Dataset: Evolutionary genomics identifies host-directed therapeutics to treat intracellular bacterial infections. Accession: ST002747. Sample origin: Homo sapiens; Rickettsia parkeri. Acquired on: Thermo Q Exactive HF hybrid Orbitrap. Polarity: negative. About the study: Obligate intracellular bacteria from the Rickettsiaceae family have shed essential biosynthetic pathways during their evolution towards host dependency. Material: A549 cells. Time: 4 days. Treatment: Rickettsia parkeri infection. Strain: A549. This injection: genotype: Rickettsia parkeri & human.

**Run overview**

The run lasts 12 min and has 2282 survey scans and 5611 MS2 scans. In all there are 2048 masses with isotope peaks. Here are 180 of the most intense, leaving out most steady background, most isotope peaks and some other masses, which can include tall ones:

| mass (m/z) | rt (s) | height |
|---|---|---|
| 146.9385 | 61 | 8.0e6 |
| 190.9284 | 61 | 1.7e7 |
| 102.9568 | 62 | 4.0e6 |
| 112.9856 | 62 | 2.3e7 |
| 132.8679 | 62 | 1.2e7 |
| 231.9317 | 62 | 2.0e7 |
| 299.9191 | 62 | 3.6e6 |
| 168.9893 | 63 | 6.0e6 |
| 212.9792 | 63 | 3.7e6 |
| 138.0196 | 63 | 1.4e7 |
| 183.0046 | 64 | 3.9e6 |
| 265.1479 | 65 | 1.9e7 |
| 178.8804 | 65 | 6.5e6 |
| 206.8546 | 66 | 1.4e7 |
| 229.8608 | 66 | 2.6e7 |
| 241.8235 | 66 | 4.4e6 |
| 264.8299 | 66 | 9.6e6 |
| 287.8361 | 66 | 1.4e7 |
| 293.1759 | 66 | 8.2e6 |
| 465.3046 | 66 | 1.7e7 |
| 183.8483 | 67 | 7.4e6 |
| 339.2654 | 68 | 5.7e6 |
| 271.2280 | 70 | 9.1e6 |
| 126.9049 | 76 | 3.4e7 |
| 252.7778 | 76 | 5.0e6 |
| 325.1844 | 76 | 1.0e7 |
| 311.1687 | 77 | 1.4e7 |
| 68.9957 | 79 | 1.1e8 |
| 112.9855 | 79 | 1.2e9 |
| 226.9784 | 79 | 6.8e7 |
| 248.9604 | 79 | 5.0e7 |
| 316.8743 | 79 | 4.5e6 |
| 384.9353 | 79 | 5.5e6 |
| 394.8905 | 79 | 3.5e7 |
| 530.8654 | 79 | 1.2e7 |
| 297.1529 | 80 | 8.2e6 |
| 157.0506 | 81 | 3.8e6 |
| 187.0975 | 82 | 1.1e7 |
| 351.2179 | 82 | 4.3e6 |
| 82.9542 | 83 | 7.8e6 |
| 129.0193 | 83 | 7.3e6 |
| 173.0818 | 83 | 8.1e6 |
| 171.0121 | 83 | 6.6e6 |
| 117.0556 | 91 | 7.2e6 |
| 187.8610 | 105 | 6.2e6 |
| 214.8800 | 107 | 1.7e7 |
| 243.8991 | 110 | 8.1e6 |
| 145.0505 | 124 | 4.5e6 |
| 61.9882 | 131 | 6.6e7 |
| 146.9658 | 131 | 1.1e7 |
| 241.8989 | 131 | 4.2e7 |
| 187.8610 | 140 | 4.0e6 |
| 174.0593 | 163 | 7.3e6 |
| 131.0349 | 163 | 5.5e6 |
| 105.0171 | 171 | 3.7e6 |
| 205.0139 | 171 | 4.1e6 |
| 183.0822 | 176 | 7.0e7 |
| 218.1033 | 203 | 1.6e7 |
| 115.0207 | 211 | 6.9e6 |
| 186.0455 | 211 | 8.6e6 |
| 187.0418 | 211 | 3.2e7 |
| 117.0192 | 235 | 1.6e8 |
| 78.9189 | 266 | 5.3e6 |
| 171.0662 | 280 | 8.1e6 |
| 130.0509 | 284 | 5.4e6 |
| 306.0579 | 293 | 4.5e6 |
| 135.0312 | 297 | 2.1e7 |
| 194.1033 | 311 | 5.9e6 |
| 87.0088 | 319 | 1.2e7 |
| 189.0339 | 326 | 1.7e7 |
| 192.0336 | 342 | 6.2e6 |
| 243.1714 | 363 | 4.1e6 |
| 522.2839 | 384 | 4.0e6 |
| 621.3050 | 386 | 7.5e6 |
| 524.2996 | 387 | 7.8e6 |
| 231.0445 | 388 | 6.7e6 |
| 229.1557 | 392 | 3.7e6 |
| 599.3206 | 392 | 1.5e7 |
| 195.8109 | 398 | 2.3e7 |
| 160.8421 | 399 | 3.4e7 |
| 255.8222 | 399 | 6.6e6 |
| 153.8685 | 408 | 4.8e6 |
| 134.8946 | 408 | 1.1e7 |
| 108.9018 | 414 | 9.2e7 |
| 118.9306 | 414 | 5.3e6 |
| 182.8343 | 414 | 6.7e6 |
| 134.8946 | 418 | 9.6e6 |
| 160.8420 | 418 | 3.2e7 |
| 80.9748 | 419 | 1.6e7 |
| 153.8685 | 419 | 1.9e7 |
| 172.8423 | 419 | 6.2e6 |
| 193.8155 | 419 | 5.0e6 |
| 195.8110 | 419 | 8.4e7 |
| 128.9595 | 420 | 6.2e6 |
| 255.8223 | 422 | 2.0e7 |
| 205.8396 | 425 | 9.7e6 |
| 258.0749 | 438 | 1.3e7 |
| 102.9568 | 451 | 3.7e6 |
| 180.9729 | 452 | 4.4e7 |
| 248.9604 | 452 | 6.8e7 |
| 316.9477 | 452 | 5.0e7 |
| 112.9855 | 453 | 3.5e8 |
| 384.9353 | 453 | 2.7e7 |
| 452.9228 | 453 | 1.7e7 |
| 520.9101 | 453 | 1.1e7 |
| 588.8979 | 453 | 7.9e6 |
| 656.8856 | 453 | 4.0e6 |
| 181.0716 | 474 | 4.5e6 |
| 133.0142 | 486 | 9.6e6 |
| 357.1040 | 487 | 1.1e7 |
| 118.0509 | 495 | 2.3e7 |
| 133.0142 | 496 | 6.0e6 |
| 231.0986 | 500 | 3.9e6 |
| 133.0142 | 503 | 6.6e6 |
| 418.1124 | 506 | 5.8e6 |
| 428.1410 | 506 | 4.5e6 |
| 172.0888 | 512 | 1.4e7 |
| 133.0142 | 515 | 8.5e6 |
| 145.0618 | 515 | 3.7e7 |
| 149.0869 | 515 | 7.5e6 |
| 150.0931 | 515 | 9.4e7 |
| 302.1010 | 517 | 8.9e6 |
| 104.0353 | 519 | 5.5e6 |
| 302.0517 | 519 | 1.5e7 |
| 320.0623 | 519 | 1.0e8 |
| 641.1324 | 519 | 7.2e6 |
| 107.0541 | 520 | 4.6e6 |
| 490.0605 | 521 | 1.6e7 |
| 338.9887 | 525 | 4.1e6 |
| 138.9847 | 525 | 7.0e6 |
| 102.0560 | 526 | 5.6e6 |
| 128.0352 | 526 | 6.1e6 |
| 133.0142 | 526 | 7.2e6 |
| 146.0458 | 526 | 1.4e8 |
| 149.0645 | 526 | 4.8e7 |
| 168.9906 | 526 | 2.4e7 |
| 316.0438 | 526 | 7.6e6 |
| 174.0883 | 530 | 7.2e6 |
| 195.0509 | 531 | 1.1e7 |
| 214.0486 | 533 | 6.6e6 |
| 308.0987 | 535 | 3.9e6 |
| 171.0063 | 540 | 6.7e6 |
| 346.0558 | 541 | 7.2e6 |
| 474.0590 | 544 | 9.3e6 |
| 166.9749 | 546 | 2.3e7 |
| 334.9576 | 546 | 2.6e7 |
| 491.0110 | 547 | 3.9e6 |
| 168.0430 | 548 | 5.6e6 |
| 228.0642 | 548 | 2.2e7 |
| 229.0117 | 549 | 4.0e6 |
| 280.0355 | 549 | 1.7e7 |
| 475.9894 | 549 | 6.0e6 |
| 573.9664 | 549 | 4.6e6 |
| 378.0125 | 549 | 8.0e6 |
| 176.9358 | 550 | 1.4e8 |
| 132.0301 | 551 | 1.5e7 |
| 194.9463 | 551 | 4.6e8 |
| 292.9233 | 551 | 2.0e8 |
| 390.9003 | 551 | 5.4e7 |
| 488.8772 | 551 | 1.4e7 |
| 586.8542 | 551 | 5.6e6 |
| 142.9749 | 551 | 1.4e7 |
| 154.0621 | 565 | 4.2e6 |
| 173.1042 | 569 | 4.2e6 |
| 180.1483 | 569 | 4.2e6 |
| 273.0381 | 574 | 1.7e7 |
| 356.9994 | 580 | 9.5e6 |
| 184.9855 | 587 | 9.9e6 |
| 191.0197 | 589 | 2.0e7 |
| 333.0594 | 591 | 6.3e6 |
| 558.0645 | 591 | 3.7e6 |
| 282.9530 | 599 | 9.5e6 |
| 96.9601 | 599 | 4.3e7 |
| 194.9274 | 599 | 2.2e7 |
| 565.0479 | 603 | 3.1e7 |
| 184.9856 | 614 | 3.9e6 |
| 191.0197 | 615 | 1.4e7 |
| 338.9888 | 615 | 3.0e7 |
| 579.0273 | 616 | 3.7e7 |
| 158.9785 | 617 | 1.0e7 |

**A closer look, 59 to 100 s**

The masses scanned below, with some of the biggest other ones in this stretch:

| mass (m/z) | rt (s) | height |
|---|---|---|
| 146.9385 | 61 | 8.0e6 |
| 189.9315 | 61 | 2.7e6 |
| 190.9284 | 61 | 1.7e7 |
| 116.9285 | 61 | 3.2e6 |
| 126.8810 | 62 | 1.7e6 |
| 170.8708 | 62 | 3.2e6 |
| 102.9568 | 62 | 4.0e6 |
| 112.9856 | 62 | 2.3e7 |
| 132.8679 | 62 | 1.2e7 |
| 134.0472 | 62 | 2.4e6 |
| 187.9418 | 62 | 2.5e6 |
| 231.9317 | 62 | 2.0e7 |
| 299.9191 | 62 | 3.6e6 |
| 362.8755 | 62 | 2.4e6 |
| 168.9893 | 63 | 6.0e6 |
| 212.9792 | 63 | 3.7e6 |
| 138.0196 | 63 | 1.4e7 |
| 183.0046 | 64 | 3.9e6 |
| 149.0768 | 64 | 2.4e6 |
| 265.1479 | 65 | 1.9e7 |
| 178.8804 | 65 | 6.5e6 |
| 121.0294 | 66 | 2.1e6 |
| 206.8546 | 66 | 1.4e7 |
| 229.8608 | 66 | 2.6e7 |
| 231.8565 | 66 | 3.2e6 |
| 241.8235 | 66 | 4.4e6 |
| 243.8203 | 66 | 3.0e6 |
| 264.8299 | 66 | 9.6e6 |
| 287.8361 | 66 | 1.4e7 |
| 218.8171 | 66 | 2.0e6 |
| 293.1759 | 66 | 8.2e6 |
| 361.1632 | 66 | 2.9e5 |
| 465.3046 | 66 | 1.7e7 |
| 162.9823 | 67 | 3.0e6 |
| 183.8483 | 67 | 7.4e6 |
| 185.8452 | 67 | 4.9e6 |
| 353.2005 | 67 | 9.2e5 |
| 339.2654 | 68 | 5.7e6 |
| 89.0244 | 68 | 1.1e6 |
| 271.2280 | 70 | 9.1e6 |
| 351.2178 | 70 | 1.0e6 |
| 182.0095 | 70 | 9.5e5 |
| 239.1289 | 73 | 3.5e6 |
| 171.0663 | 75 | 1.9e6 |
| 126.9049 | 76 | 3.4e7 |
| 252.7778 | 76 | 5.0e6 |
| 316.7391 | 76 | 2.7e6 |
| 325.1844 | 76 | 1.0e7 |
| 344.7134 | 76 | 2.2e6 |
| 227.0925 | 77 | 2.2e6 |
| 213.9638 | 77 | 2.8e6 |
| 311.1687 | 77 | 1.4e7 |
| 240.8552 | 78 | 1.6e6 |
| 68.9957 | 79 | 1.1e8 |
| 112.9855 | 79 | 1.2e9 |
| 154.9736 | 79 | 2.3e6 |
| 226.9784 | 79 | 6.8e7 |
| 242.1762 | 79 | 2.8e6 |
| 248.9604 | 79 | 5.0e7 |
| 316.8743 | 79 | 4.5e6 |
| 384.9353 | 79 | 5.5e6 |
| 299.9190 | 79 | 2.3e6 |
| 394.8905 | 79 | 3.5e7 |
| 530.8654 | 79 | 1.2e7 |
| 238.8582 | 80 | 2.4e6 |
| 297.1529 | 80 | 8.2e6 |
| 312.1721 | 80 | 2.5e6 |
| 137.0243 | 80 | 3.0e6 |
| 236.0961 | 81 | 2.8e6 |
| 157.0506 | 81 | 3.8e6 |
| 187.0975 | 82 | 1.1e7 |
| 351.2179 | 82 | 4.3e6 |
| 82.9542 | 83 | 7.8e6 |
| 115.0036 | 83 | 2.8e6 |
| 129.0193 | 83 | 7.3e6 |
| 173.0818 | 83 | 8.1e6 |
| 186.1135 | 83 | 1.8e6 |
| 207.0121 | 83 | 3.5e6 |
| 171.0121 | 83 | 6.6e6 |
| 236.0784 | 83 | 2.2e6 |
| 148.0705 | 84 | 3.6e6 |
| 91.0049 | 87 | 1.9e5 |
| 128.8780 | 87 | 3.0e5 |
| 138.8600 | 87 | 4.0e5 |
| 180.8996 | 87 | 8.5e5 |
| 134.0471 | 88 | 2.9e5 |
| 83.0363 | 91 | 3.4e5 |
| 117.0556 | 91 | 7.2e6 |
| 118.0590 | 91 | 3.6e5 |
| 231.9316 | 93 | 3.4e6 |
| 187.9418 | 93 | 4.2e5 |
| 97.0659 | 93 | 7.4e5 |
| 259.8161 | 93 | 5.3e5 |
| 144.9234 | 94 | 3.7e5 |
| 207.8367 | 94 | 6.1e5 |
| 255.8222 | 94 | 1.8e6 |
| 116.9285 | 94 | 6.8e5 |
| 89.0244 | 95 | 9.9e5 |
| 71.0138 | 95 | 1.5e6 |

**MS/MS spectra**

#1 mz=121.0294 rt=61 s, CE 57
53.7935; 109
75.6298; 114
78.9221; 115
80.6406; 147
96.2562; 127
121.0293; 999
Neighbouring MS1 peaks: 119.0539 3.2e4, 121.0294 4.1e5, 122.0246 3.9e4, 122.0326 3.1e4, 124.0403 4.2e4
Ion formula C7H5O2-; adduct and structure open. May be an in-source fragment.

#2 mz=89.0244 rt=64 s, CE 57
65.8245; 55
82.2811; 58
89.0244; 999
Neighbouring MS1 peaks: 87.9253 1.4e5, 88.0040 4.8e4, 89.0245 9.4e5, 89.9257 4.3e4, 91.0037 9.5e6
Ion formula C3H5O3-; adduct and structure open. This scan alone may not settle the call.

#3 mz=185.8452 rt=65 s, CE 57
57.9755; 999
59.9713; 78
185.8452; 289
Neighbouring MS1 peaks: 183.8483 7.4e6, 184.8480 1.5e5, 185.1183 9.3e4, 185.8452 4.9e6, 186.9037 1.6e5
Reads as inorganic or metal-containing ion. This scan alone may not settle the call.

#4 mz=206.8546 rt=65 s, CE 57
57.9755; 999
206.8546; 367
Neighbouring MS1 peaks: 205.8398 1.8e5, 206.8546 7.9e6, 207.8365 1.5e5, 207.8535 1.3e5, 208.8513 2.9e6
Reads as inorganic or metal-containing ion. This scan alone may not settle the call.

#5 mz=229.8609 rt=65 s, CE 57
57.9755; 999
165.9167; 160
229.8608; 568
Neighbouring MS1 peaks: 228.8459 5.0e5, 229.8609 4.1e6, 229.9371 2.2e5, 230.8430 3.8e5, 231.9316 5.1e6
Reads as inorganic or metal-containing ion. This scan alone may not settle the call.

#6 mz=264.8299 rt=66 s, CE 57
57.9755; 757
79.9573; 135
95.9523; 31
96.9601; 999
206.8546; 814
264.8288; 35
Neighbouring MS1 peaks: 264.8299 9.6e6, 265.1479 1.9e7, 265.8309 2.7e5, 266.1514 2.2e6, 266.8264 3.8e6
Reads as inorganic or metal-containing ion. The spectrum may be mixed.

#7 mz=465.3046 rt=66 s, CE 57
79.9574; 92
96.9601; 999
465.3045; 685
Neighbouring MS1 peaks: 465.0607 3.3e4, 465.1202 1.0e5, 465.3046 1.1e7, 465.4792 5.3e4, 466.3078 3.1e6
[M-H]- of C27H46O4S; best candidate, uncertain: cholesterol sulfate, CC(C)CCCC(C)C1CCC2C3CC=C4CC(OS(=O)(=O)O)CCC4(C)C3CCC12C.
Fragment ions:
  m/z 96.9601 HO4S-
  m/z 465.3045 C27H45O4S- precursor
Chance of each structure for C27H46O4S [M-H]-:
  cholesterol sulfate, CC(C)CCCC(C)C1CCC2C3CC=C4CC(OS(=O)(=O)O)CCC4(C)C3CCC12C: 0.52
  other: 0.48

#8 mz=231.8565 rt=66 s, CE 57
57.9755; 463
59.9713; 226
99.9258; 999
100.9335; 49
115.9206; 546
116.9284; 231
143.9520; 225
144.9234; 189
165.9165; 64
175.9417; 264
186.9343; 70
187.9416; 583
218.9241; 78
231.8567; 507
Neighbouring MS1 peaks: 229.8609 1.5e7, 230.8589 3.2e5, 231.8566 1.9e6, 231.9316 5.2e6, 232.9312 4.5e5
Reads as inorganic or metal-containing ion. The spectrum may be mixed.

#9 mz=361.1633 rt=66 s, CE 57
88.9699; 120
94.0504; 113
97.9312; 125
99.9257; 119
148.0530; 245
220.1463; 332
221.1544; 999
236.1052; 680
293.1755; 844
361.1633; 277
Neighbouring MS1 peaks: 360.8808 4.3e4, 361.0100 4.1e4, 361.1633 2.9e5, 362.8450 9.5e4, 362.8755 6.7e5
[M-H+HCOONa]- of C17H26O4; best candidate, uncertain: CC(C)(C)C1=CC(O)(CCC(=O)O)C=C(C(C)(C)C)C1=O. This ion alone may not settle the call.
Fragment ions:
  m/z 148.0530 C9H8O2-•
  m/z 220.1463 C14H20O2-•
  m/z 221.1544 C14H21O2-
  m/z 236.1052 C13H16O4-•
  m/z 293.1755 C17H25O4- (loss of CHNaO2)
  m/z 361.1633 C18H26NaO6- precursor

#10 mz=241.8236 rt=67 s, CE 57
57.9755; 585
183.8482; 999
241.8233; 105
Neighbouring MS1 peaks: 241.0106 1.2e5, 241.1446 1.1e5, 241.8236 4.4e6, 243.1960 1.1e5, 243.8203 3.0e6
Reads as inorganic or metal-containing ion. This scan alone may not settle the call.

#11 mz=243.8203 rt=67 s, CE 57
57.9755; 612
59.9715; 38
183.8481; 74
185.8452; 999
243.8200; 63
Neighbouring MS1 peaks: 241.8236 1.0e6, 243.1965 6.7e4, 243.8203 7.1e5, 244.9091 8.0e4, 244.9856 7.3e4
Reads as inorganic or metal-containing ion.

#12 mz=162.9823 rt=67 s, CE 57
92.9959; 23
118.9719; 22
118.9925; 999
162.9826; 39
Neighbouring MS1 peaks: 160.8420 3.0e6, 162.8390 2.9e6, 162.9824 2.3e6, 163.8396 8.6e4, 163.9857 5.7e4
Likely PFPrA, O=C(O)C(F)(F)C(F)(F)F (C3HF5O2, [M-H]-). The spectrum may be mixed.
Fragment ions:
  m/z 118.9925 C2F5- (loss of CO2)
  m/z 162.9826 C3F5O2- precursor
Chance of each structure for C3HF5O2 [M-H]-:
  PFPrA, O=C(O)C(F)(F)C(F)(F)F: 0.84
  other: 0.16

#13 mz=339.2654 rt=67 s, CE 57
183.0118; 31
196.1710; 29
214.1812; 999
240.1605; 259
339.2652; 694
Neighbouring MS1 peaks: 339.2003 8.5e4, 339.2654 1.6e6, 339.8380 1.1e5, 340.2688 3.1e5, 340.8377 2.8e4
Likely CUDA (internal standard), O=C(O)CCCCCCCCCCCNC(=O)NC1CCCCC1 or a close isomer (C19H36N2O3, [M-H]-).
Fragment ions:
  m/z 214.1812 C12H24NO2-
  m/z 240.1605 C13H22NO3- (loss of C6H13N)
  m/z 339.2652 C19H35N2O3- precursor

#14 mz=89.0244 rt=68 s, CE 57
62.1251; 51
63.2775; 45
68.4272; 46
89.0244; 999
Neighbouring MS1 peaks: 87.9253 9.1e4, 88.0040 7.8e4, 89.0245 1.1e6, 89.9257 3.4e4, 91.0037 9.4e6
Ion formula C3H5O3-; adduct and structure open. This scan alone may not settle the call.

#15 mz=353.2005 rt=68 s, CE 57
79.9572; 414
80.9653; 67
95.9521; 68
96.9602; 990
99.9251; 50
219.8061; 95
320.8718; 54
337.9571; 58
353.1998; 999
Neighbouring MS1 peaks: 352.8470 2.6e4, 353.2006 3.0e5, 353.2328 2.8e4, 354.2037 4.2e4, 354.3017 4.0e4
Tentatively Myristyl sulfate, CCCCCCCCCCCCCCOS(=O)(=O)O or a related isomer (C14H30O4S, [M+CH3COO]-). Likely class: Organic sulfuric acids and derivatives. This ion alone may not settle the call.
Fragment ions:
  m/z 80.9653 HO3S-
  m/z 96.9602 HO4S-
  m/z 353.1998 C16H33O6S- precursor

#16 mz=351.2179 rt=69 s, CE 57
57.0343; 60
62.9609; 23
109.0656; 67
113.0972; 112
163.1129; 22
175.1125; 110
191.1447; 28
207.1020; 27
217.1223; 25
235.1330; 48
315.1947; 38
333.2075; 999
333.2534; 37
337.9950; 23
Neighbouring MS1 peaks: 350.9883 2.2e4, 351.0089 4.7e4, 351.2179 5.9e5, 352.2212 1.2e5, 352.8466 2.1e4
[M-H]- of C20H32O5; best candidate, uncertain: 13,14-dihydro-15-keto Prostaglandin D2, CCCCCC(=O)CCC1C(=O)CC(O)C1CC=CCCCC(=O)O.
Fragment ions:
  m/z 57.0343 C3H5O-
  m/z 109.0656 C7H9O-
  m/z 113.0972 C7H13O-
  m/z 175.1125 C12H15O-
  m/z 235.1330 C14H19O3-
  m/z 333.2075 C20H29O4- (loss of H2O)
Chance of each structure for C20H32O5 [M-H]-:
  13,14-dihydro-15-keto Prostaglandin D2, CCCCCC(=O)CCC1C(=O)CC(O)C1CC=CCCCC(=O)O: 0.58
  other: 0.42

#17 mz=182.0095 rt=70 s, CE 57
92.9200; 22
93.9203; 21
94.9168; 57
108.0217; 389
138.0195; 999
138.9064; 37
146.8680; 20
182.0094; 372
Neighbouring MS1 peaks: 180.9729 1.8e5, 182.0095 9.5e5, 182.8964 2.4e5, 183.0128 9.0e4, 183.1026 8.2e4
Tentatively 5-Nitrosalicylic acid, O=C(O)c1cc([N+](=O)[O-])ccc1O or a related isomer (C7H5NO5, [M-H]-).
Fragment ions:
  m/z 108.0217 C6H4O2-•
  m/z 138.0195 C6H4NO3- (loss of CO2)
  m/z 182.0094 C7H4NO5- precursor
Chance of each structure for C7H5NO5 [M-H]-:
  5-Nitrosalicylic acid, O=C(O)c1cc([N+](=O)[O-])ccc1O: 0.26
  2-hydroxy-4-nitrobenzoic acid, O=C(O)c1ccc([N+](=O)[O-])cc1O: 0.04
  4-hydroxy-3-nitrobenzoic acid, O=C(O)c1ccc(O)c([N+](=O)[O-])c1: 0.03
  other: 0.67

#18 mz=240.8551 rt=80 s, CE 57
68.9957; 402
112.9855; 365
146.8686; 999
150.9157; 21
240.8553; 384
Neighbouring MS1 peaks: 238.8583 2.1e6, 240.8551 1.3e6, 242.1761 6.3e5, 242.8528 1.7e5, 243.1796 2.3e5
Reads as inorganic or metal-containing ion.

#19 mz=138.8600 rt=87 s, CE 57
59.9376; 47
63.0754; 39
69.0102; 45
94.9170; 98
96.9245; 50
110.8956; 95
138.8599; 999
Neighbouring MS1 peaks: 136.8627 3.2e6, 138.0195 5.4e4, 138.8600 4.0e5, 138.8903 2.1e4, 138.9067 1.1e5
Reads as inorganic or metal-containing ion.

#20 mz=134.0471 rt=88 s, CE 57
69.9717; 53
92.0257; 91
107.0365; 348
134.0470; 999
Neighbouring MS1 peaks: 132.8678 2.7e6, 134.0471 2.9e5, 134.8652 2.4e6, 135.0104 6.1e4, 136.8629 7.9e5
[M-H]- of C5H5N5; best candidate, uncertain: Adenine, Nc1nc[nH]c2ncnc1-2.
Fragment ions:
  m/z 92.0257 C4H2N3- (loss of CH2N2)
  m/z 107.0365 C4H3N4- (loss of HCN)
  m/z 134.0470 C5H4N5- precursor
Chance of each structure for C5H5N5 [M-H]-:
  Adenine, Nc1nc[nH]c2ncnc1-2: 0.58
  1H-Pyrazolo[3,4-d]pyrimidin-4-amine, Nc1ncnc2[nH]ncc12: 0.12
  other: 0.30

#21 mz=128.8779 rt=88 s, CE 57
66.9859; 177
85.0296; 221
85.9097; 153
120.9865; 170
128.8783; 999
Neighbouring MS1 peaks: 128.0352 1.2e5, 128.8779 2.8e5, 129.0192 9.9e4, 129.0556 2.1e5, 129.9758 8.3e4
Reads as inorganic or metal-containing ion. The spectrum may be mixed.

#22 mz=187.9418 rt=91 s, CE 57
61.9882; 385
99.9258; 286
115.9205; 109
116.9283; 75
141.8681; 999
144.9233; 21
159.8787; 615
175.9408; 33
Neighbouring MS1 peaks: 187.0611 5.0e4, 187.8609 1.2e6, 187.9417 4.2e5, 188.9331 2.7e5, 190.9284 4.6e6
Reads as inorganic or metal-containing ion. The spectrum may be mixed.

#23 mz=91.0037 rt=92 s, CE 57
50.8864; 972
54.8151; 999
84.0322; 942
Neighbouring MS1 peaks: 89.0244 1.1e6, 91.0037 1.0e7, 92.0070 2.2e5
Tentative composition C2H3O4-. This scan alone may not settle the call. Much of the strong signal is not assigned to this ion.

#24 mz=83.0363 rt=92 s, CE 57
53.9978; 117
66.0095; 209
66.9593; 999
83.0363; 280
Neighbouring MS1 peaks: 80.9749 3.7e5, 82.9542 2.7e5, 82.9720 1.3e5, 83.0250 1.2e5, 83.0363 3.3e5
Ion formula C2H3N4-; adduct and structure open. This scan alone may not settle the call. The spectrum may be mixed.

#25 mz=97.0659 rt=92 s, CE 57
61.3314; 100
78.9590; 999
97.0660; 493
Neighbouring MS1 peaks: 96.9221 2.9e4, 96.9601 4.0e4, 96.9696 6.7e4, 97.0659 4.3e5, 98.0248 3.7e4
Ion formula C6H9O-; adduct and structure open. This scan alone may not settle the call. Much of the strong signal is not assigned to this ion.

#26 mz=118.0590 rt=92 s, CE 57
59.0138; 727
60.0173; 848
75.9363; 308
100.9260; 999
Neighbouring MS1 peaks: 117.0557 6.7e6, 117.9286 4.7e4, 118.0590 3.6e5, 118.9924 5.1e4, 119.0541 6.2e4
Ion formula C5H9O3-; adduct and structure open. The selected precursor is its M+1 isotope peak.

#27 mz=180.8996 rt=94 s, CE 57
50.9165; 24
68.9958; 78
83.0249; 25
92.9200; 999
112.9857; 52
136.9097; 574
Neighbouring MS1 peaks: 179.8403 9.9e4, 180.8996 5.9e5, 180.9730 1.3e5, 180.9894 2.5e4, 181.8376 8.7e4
Reads as inorganic or metal-containing ion. This scan alone may not settle the call.

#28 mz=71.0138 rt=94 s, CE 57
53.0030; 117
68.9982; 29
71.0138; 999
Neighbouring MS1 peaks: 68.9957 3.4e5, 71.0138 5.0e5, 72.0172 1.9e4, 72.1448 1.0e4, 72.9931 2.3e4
Likely formula C3H4O2 ([M-H]-, ion C3H3O2-).
Fragment ions:
  m/z 53.0030 C3HO- (loss of H2O)
  m/z 71.0138 C3H3O2- precursor
Chance of each structure for C3H4O2 [M-H]-:
  Acrylic acid, C=CC(=O)O: 0.43
  Malondialdehyde, O=CCC=O: 0.11
  2-Hydroxyprop-2-enal, C=C(O)C=O: 0.09
  cycloprop-2-ene-1,2-diol, OC1=CC1O: 0.07
  3-methylideneoxiran-2-ol, C=C1OC1O: 0.05
  other: 0.25

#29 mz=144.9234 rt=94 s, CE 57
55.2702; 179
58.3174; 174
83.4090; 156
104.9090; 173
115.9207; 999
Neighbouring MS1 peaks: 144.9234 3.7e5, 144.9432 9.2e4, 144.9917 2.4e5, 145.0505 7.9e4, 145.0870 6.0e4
Reads as inorganic or metal-containing ion. The spectrum may be mixed.

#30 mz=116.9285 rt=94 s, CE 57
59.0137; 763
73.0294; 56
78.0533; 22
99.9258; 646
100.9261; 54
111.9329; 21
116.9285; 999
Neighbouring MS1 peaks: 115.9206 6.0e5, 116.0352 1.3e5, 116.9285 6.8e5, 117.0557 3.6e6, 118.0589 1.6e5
Unknown. The spectrum may be mixed.

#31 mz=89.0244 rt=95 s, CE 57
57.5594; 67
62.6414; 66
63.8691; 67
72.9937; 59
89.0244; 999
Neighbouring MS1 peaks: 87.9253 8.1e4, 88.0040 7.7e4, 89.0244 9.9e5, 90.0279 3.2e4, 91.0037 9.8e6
Tentative composition C3H5O3-. This scan alone may not settle the call.

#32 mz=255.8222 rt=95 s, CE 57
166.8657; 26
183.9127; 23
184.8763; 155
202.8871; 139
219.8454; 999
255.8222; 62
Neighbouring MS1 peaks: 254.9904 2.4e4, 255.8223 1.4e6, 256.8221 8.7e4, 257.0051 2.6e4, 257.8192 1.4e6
Reads as inorganic or metal-containing ion.

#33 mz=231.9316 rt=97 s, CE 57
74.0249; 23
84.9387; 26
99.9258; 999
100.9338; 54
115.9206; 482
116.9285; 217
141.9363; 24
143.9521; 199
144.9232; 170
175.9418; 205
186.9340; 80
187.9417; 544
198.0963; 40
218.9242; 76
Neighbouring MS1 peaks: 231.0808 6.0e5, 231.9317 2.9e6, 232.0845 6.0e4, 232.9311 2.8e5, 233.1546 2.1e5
Reads as inorganic or metal-containing ion.

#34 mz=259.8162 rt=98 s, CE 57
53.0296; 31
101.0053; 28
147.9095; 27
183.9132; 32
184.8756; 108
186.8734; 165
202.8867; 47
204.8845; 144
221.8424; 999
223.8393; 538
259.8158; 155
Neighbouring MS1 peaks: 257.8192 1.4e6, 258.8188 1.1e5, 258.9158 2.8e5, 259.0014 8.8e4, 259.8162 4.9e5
Reads as inorganic or metal-containing ion.

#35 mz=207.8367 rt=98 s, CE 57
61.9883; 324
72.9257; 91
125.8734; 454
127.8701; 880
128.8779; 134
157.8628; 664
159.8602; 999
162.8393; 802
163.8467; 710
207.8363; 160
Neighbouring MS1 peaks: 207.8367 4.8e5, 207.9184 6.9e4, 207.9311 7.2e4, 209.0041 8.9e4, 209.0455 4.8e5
Reads as inorganic or metal-containing ion.

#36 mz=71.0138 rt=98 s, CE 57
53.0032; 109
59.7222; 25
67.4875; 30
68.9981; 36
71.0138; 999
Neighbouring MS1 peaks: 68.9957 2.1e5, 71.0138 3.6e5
Likely formula C3H4O2 ([M-H]-, ion C3H3O2-).
Fragment ions:
  m/z 53.0032 C3HO- (loss of H2O)
  m/z 71.0138 C3H3O2- precursor
Chance of each structure for C3H4O2 [M-H]-:
  Acrylic acid, C=CC(=O)O: 0.43
  Malondialdehyde, O=CCC=O: 0.11
  2-Hydroxyprop-2-enal, C=C(O)C=O: 0.09
  cycloprop-2-ene-1,2-diol, OC1=CC1O: 0.07
  3-methylideneoxiran-2-ol, C=C1OC1O: 0.05
  other: 0.25

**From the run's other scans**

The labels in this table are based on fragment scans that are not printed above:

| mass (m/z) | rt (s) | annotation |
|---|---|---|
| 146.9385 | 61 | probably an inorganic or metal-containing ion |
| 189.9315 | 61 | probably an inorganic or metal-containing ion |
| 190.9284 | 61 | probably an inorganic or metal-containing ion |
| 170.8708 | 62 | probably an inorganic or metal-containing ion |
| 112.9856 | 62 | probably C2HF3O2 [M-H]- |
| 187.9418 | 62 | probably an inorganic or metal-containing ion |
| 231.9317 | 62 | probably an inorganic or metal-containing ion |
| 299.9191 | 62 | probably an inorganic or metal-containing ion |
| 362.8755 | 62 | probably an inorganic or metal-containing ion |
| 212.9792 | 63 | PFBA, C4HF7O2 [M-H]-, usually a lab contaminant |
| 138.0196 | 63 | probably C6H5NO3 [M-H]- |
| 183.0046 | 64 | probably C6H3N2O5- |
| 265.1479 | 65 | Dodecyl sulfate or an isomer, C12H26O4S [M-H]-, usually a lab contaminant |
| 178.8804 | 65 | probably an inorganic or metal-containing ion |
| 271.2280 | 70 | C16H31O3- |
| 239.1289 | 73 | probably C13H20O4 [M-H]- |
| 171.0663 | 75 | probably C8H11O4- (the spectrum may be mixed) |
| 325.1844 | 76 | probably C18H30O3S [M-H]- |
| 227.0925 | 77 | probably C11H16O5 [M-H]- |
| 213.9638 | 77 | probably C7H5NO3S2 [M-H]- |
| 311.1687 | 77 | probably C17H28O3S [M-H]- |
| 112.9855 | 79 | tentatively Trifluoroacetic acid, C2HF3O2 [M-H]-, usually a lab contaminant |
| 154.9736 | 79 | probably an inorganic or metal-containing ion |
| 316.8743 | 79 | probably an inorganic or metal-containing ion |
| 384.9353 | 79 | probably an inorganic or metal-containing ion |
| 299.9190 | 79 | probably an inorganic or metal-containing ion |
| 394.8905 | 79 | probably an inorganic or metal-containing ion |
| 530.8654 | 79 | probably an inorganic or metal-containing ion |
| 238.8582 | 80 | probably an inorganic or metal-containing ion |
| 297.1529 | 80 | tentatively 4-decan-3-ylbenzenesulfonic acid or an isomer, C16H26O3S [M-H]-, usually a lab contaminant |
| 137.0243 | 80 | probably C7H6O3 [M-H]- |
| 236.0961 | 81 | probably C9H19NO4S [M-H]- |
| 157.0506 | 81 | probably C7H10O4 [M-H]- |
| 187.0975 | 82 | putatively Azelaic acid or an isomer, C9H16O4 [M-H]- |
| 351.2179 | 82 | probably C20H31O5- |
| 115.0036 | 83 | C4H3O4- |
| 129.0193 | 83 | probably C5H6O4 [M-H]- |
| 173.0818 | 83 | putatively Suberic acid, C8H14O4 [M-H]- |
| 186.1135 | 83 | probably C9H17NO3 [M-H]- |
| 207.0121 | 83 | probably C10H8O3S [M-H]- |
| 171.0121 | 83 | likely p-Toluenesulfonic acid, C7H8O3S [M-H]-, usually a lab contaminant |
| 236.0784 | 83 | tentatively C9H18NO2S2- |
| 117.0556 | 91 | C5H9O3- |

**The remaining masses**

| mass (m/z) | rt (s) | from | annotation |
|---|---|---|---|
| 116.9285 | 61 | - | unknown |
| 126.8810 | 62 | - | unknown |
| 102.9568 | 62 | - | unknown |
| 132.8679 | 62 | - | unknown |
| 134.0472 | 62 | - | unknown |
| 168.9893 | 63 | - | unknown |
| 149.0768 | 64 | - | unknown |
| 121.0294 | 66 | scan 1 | probably C7H5O2- |
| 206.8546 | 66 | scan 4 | probably an inorganic or metal-containing ion |
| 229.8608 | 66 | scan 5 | probably an inorganic or metal-containing ion |
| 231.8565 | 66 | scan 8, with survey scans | probably an isotope peak of 229.8608 |
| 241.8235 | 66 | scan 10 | probably an inorganic or metal-containing ion |
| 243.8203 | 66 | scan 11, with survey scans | probably an isotope peak of 241.8235 |
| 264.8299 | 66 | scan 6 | probably an inorganic or metal-containing ion |
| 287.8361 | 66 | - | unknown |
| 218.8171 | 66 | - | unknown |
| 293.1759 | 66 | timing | probably [M-H]- of the molecule that gives 361.1632 (tentatively CC(C)(C)C1=CC(O)(CCC(=O)O)C=C(C(C)(C)C)C1=O), usually a lab contaminant |
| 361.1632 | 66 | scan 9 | tentatively CC(C)(C)C1=CC(O)(CCC(=O)O)C=C(C(C)(C)C)C1=O, C17H26O4 [M-H+HCOONa]-, usually a lab contaminant |
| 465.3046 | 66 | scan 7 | tentatively cholesterol sulfate, C27H46O4S [M-H]- |
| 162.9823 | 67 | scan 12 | likely PFPrA, C3HF5O2 [M-H]- (the spectrum may be mixed) |
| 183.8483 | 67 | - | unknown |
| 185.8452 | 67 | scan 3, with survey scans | probably an isotope peak of 183.8483 |
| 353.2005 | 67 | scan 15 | tentatively Myristyl sulfate or an isomer, C14H30O4S [M+CH3COO]-, usually a lab contaminant |
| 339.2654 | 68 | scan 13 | likely CUDA (internal standard) or an isomer, C19H36N2O3 [M-H]-, often an added standard |
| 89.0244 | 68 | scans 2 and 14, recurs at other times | probably C3H5O3- (perhaps background, or a peak's tail) |
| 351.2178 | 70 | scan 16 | tentatively 13,14-dihydro-15-keto Prostaglandin D2, C20H32O5 [M-H]- |
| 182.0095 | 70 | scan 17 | tentatively 5-Nitrosalicylic acid or an isomer, C7H5NO5 [M-H]- |
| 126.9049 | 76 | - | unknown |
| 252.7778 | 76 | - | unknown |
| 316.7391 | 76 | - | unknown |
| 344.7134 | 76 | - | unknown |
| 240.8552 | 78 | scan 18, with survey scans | probably an isotope peak of 238.8582 |
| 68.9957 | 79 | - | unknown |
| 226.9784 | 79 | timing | probably [2M-H]- of the molecule that gives 112.9855 (tentatively Trifluoroacetic acid), usually a lab contaminant |
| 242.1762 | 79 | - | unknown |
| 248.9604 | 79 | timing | probably [2M+Na-2H]- of the molecule that gives 112.9855 (tentatively Trifluoroacetic acid), usually a lab contaminant |
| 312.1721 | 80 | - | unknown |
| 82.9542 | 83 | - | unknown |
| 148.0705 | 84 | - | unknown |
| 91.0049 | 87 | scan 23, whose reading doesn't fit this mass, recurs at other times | unknown (perhaps background, or a peak's tail) |
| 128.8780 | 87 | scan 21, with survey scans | probably an isotope peak of 126.8809 |
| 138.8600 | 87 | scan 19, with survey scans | probably an isotope peak of 136.8627 |
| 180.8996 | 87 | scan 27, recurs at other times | probably an inorganic or metal-containing ion (perhaps background, or a peak's tail) |
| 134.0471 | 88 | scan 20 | tentatively Adenine, C5H5N5 [M-H]- |
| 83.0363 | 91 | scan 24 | probably C2H3N4- (the spectrum may be mixed) |
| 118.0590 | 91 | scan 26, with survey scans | probably an isotope peak of 117.0556 |
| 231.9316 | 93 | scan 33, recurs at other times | probably an inorganic or metal-containing ion (perhaps background, or a peak's tail) |
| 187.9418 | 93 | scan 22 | probably an inorganic or metal-containing ion |
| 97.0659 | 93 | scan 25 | probably C6H9O- (the spectrum may be mixed) |
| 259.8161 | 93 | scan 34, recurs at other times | probably an inorganic or metal-containing ion (perhaps background, or a peak's tail) |
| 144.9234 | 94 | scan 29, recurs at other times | probably an inorganic or metal-containing ion (perhaps background, or a peak's tail) |
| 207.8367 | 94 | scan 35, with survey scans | probably an isotope peak of 205.8396 |
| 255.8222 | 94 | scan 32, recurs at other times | probably an inorganic or metal-containing ion (perhaps background, or a peak's tail) |
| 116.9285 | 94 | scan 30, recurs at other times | unknown (perhaps background, or a peak's tail) |
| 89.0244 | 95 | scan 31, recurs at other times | tentatively C3H5O3- (perhaps background, or a peak's tail) |
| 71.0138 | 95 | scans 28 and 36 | probably C3H4O2 [M-H]- |

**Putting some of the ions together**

- At 66 s, 2 masses probably come from one molecule, tentatively CC(C)(C)C1=CC(O)(CCC(=O)O)C=C(C(C)(C)C)C1=O (C17H26O4), usually a lab contaminant: 361.1632 [M-H+HCOONa]- and 293.1759 [M-H]-.
- At 79 s, 3 masses probably come from one molecule, tentatively Trifluoroacetic acid (C2HF3O2), usually a lab contaminant: 112.9855 [M-H]-, 226.9784 [2M-H]- and 248.9604 [2M+Na-2H]-.